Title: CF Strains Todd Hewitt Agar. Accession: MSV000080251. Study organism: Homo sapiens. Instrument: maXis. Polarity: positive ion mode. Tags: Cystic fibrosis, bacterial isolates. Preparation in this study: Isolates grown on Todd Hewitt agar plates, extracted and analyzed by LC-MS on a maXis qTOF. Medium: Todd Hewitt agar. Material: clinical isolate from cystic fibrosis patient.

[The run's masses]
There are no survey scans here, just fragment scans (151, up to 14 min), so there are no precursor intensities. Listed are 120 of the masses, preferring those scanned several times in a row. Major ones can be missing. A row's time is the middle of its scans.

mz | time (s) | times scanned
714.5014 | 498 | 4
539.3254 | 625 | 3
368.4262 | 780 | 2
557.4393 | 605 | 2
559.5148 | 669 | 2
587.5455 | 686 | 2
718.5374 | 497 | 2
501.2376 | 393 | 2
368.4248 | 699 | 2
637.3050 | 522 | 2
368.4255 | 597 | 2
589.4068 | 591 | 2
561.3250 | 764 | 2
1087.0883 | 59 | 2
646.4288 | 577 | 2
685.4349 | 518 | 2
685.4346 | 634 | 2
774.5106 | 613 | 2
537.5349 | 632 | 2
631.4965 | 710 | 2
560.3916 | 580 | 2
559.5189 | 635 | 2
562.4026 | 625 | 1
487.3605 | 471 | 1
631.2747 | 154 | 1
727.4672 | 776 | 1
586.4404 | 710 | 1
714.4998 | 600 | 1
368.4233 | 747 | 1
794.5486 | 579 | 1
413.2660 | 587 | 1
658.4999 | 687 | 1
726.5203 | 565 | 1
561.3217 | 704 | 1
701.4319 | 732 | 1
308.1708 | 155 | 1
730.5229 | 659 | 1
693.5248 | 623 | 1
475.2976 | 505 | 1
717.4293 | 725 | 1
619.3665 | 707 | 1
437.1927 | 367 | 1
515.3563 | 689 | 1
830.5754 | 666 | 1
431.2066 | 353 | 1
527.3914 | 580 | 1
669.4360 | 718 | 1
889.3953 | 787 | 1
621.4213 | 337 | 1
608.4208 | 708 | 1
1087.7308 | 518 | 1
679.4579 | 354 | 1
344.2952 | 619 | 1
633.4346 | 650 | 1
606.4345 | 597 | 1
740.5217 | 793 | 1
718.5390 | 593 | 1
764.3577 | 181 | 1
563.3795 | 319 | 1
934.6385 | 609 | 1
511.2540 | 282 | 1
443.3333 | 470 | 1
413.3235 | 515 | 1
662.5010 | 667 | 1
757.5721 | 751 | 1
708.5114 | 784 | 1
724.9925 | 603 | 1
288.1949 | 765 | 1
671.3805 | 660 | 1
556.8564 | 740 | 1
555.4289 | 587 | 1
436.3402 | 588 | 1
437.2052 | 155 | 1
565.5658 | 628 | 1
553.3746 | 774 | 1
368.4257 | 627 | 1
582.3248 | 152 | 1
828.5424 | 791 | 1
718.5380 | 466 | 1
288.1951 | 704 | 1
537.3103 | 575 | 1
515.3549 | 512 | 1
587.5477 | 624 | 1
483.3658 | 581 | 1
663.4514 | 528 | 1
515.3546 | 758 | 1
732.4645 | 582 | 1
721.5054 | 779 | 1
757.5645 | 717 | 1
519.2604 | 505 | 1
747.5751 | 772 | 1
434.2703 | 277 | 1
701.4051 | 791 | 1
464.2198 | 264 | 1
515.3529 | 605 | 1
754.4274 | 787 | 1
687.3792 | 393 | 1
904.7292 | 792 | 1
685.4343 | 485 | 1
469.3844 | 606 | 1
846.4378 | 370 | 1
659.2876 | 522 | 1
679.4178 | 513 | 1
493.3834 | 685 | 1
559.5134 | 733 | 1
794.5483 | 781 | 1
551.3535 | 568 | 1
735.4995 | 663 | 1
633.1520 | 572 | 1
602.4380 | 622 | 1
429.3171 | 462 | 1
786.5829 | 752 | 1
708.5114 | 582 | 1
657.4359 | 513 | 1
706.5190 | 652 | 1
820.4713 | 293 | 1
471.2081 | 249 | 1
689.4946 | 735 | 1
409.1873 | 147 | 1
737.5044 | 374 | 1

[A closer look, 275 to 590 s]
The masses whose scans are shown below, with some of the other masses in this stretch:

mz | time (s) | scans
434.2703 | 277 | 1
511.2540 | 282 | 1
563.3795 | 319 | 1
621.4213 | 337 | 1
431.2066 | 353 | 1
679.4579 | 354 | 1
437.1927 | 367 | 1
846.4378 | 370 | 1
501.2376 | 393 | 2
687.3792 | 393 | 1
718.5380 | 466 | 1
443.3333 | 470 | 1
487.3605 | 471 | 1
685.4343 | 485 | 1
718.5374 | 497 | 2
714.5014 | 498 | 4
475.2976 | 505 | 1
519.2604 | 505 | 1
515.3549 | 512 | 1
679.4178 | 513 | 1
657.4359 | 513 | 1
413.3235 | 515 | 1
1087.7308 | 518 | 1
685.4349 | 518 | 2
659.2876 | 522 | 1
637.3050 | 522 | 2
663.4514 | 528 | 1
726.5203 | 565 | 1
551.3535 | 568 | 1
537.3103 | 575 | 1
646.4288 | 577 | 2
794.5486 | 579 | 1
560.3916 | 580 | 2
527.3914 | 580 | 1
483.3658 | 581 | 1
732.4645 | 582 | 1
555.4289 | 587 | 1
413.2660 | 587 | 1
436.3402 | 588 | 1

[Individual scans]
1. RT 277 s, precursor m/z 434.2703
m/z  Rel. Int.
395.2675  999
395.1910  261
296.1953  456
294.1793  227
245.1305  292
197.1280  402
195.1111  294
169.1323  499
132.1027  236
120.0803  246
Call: By mass alone: 132.1027 C6H14NO2+, 120.0803 C8H10N+.

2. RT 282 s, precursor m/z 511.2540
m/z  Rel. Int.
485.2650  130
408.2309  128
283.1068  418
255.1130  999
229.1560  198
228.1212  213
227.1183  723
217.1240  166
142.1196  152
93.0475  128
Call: C27H35N4O6+; most likely C27H34N4O6 as [M+H]+. No structure assigned. A better scan would help confirm this. Estimated probability 0.87.
Assigned peaks: 227.1183: C14H15N2O+ | 255.1130: C15H15N2O2+ | 283.1068: C16H15N2O3+

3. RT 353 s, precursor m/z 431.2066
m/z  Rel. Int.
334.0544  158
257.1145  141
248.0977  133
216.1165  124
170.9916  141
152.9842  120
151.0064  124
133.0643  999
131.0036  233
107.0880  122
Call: Ion formula probably C24H31O7+. A better scan would help confirm this. Much of the strong signal is not assigned to this ion.

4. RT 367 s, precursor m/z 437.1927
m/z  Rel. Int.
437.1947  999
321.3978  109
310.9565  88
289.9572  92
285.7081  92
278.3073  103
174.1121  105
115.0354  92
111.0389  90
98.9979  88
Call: Composition C24H30NaO6+; not identified further. Another ion of the same compound would help confirm this.

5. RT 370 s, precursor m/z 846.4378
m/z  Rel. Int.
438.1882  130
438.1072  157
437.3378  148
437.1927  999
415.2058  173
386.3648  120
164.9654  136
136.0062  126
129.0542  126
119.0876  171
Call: Ion formula probably C48H64NO12+. Another ion of the same compound would help confirm this. Estimated probability 0.65.
Assigned peaks: 129.0542: C6H9O3+ | 386.3648: C23H48NO3+ | 415.2058: C31H27O+ | 437.1927: C26H29O6+ | 437.3378: C30H45O2+ | 438.1882: C25H28NO6+

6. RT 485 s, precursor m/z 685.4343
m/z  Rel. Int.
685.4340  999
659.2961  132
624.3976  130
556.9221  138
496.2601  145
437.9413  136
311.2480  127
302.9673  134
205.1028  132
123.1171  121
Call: Composition C42H63NaO4P+; not identified further. Another ion of the same compound would help confirm this.

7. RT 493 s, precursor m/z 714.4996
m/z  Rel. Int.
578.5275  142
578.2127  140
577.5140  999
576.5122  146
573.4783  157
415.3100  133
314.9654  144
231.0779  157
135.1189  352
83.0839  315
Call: Tentatively the lipid PE 32:0 (C37H74NO8P, [M+Na]+). Another ion of the same compound would help confirm this. Estimated probability 0.66.
Assigned peaks: 83.0839: C6H11+ | 576.5122: C33H71NO4P+ (C4H3NaO4 lost) | 577.5140: C35H70NaO4+ (C2H4NO4P lost) | 578.5275: C33H73NO4P+ (C4HNaO4 lost)

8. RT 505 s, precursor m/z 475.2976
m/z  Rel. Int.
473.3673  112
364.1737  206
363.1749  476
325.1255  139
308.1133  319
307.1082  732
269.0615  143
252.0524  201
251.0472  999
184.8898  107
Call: C28H44O4P+; most likely C28H43O4P as [M+H]+. No structure assigned.

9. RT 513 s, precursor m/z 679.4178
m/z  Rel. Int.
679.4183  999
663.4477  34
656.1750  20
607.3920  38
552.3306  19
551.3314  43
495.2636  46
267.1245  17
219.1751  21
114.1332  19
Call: Ion formula probably C39H60NaO8+. Another ion of the same compound would help confirm this.

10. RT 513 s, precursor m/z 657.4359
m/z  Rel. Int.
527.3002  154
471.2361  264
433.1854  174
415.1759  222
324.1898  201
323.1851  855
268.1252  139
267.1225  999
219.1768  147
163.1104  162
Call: [M+H]+ of C39H60O8; best candidate, uncertain: CC(C)(C)c1cc(CCC(=O)OCC(CO)(CO)COC(=O)CCc2cc(C(C)(C)C)c(O)c(C(C)(C)C)c2)cc(C(C)(C)C)c1O. Estimated probability 0.64. Likely class: Benzene and substituted derivatives.
Candidates for C39H60O8 [M+H]+, with the chance of each: CC(C)(C)c1cc(CCC(=O)OCC(CO)(CO)COC(=O)CCc2cc(C(C)(C)C)c(O)c(C(C)(C)C)c2)cc(C(C)(C)C)c1O (0.64) | CC(C)(C)c1cc(CCC(=O)OCC(C)(COC(=O)CCc2cc(C(C)(C)C)c(O)c(C(C)(C)C)c2)C(O)O)cc(C(C)(C)C)c1O (0.07) | none of these (0.29)
Assigned peaks: 163.1104: C11H15O+ | 267.1225: C14H19O5+ | 323.1851: C18H27O5+ | 415.1759: C23H27O7+ | 433.1854: C23H29O8+ | 471.2361: C27H35O7+ (C12H26O lost) | 527.3002: C31H43O7+ (C8H18O lost)

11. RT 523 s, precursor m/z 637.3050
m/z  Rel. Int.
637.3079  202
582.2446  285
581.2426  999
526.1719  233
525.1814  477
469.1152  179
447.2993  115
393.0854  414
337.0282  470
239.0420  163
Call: Ion formula probably C23H46N6NaO13+. A better scan would help confirm this.

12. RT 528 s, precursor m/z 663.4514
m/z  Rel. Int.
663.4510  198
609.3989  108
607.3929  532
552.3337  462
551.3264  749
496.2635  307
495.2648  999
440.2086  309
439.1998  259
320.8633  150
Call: [M+H]+ of C42H63O4P; a weak lead is Tris(2,4-di-tert-butylphenyl)phosphate, CC(C)(C)c1ccc(OP(=O)(Oc2ccc(C(C)(C)C)cc2C(C)(C)C)Oc2ccc(C(C)(C)C)cc2C(C)(C)C)c(C(C)(C)C)c1 or something close to it. Estimated probability 0.58. Likely class: Organic phosphoric acids and derivatives.
Candidates for C42H63O4P [M+H]+, with the chance of each: Tris(2,4-di-tert-butylphenyl)phosphate, CC(C)(C)c1ccc(OP(=O)(Oc2ccc(C(C)(C)C)cc2C(C)(C)C)Oc2ccc(C(C)(C)C)cc2C(C)(C)C)c(C(C)(C)C)c1 (0.43) | tris(2,6-ditert-butylphenyl) phosphate, CC(C)(C)c1cccc(C(C)(C)C)c1OP(=O)(Oc1c(C(C)(C)C)cccc1C(C)(C)C)Oc1c(C(C)(C)C)cccc1C(C)(C)C (0.06) | none of these (0.51)
Assigned peaks: 439.1998: C26H32O4P+ | 495.2648: C30H40O4P+ (C12H24 lost) | 551.3264: C34H48O4P+ (C8H16 lost) | 607.3929: C38H56O4P+ (C4H8 lost) | 663.4510: C42H64O4P+ (precursor)

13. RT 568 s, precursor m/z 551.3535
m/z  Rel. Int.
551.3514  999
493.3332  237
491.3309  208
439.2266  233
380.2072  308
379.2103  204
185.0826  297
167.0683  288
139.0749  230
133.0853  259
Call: Ion formula probably C29H52NaO8+. A better scan would help confirm this.

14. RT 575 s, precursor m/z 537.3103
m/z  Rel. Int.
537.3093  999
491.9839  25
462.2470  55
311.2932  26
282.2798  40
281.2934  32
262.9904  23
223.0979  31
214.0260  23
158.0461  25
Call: Ion formula probably C31H47NaO4P+. Another ion of the same compound would help confirm this.

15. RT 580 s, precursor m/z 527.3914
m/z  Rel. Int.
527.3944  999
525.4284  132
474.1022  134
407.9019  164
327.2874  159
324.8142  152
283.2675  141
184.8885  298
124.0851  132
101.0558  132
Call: No confident match or formula.

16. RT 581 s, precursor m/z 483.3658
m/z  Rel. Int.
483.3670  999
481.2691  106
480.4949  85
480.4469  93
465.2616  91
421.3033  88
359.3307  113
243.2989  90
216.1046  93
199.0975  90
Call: Ion formula probably C26H52NaO6+. Another ion of the same compound would help confirm this.

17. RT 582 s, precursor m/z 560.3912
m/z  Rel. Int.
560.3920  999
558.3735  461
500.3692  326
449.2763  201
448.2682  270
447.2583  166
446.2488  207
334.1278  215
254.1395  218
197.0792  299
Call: C31H55NNaO6+; most likely C31H55NO6 as [M+Na]+. No structure assigned. A better scan would help confirm this. Estimated probability 0.71.
Assigned peaks: 254.1395: C13H20NO4+ | 334.1278: C15H21NNaO6+ | 446.2488: C23H37NNaO6+ (C8H18 lost) | 448.2682: C23H39NNaO6+ (C8H16 lost) | 500.3692: C29H51NNaO4+ (C2H4O2 lost) | 560.3920: C31H55NNaO6+ (precursor)

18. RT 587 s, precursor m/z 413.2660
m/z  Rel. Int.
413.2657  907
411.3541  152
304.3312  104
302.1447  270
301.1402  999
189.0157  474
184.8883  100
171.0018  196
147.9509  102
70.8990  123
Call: Likely Diisooctyl phthalate, CC(C)CCCCCOC(=O)c1ccccc1C(=O)OCCCCCC(C)C or a close isomer (C24H38O4, [M+Na]+). Estimated probability 0.72. Likely class: Benzene and substituted derivatives.
Candidates for C24H38O4 [M+Na]+, with the chance of each: Diisooctyl phthalate, CC(C)CCCCCOC(=O)c1ccccc1C(=O)OCCCCCC(C)C (0.35) | Dioctyl Phthalate, CCCCCCCCOC(=O)c1ccccc1C(=O)OCCCCCCCC (0.14) | CCCCCCC(C)OC(=O)c1ccccc1C(=O)OC(C)CCCCCC (0.06) | 2-O-(2-ethylhexyl) 1-O-octyl benzene-1,2-dicarboxylate, CCCCCCCCOC(=O)c1ccccc1C(=O)OCC(CC)CCCC (0.05) | none of these (0.40)
Assigned peaks: 189.0157: C8H6NaO4+ | 301.1402: C16H22NaO4+ (C8H16 lost) | 413.2657: C24H38NaO4+ (precursor)

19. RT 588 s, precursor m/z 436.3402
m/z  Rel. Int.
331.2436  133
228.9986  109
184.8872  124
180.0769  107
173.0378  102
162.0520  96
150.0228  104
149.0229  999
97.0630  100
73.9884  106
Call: Ion formula probably C26H46NO4+. A better scan would help confirm this. Estimated probability 0.85.
Assigned peaks: 73.9884: CNO3+ | 149.0229: C8H5O3+

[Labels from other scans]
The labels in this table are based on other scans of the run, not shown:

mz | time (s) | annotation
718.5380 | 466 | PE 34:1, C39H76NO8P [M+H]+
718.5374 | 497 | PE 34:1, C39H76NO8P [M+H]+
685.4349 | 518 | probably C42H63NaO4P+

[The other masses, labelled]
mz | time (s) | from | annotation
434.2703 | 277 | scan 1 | unknown
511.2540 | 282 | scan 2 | probably C27H34N4O6 [M+H]+
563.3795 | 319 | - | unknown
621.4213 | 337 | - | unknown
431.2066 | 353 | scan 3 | tentatively C24H31O7+ (the spectrum may be mixed)
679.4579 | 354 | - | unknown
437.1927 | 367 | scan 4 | probably C24H30NaO6+
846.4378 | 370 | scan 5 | tentatively C48H64NO12+
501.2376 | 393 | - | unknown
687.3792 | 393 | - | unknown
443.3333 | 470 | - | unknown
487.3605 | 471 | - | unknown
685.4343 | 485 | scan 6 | probably C42H63NaO4P+
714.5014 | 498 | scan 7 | tentatively PE 32:0, C37H74NO8P [M+Na]+
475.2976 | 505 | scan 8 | probably C28H43O4P [M+H]+
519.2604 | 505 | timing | probably [M+2Na-H]+ of the molecule that gives 475.2976 (C28H43O4P)
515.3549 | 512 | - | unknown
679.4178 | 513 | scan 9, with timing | probably [M+Na]+ of the molecule that gives 657.4359 (C39H60O8), usually a lab contaminant
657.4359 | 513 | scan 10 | tentatively CC(C)(C)c1cc(CCC(=O)OCC(CO)(CO)COC(=O)CCc2cc(C(C)(C)C)c(O)c(C(C)(C)C)c2)cc(C(C)(C)C)c1O, C39H60O8 [M+H]+, usually a lab contaminant
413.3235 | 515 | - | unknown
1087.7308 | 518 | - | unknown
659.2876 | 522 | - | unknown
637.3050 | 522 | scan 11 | tentatively C23H46N6NaO13+
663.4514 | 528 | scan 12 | tentatively Tris(2,4-di-tert-butylphenyl)phosphate or an isomer, C42H63O4P [M+H]+, usually a lab contaminant
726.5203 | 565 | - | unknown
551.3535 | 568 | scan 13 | tentatively C29H52NaO8+
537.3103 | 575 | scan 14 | tentatively C31H47NaO4P+
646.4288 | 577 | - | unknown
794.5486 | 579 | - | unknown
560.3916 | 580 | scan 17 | probably C31H55NO6 [M+Na]+
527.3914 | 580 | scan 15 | unknown
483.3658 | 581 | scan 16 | tentatively C26H52NaO6+
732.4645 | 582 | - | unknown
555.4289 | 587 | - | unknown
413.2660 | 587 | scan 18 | likely Diisooctyl phthalate or an isomer, C24H38O4 [M+Na]+, usually a lab contaminant
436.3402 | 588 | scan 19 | tentatively C26H46NO4+

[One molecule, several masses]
- At 505 s, 2 masses probably come from one molecule, C28H43O4P: 475.2976 [M+H]+ and 519.2604 [M+2Na-H]+.
- At 513 s, 2 masses probably come from one molecule, tentatively CC(C)(C)c1cc(CCC(=O)OCC(CO)(CO)COC(=O)CCc2cc(C(C)(C)C)c(O)c(C(C)(C)C)c2)cc(C(C)(C)C)c1O (C39H60O8), usually a lab contaminant: 657.4359 [M+H]+ and 679.4178 [M+Na]+.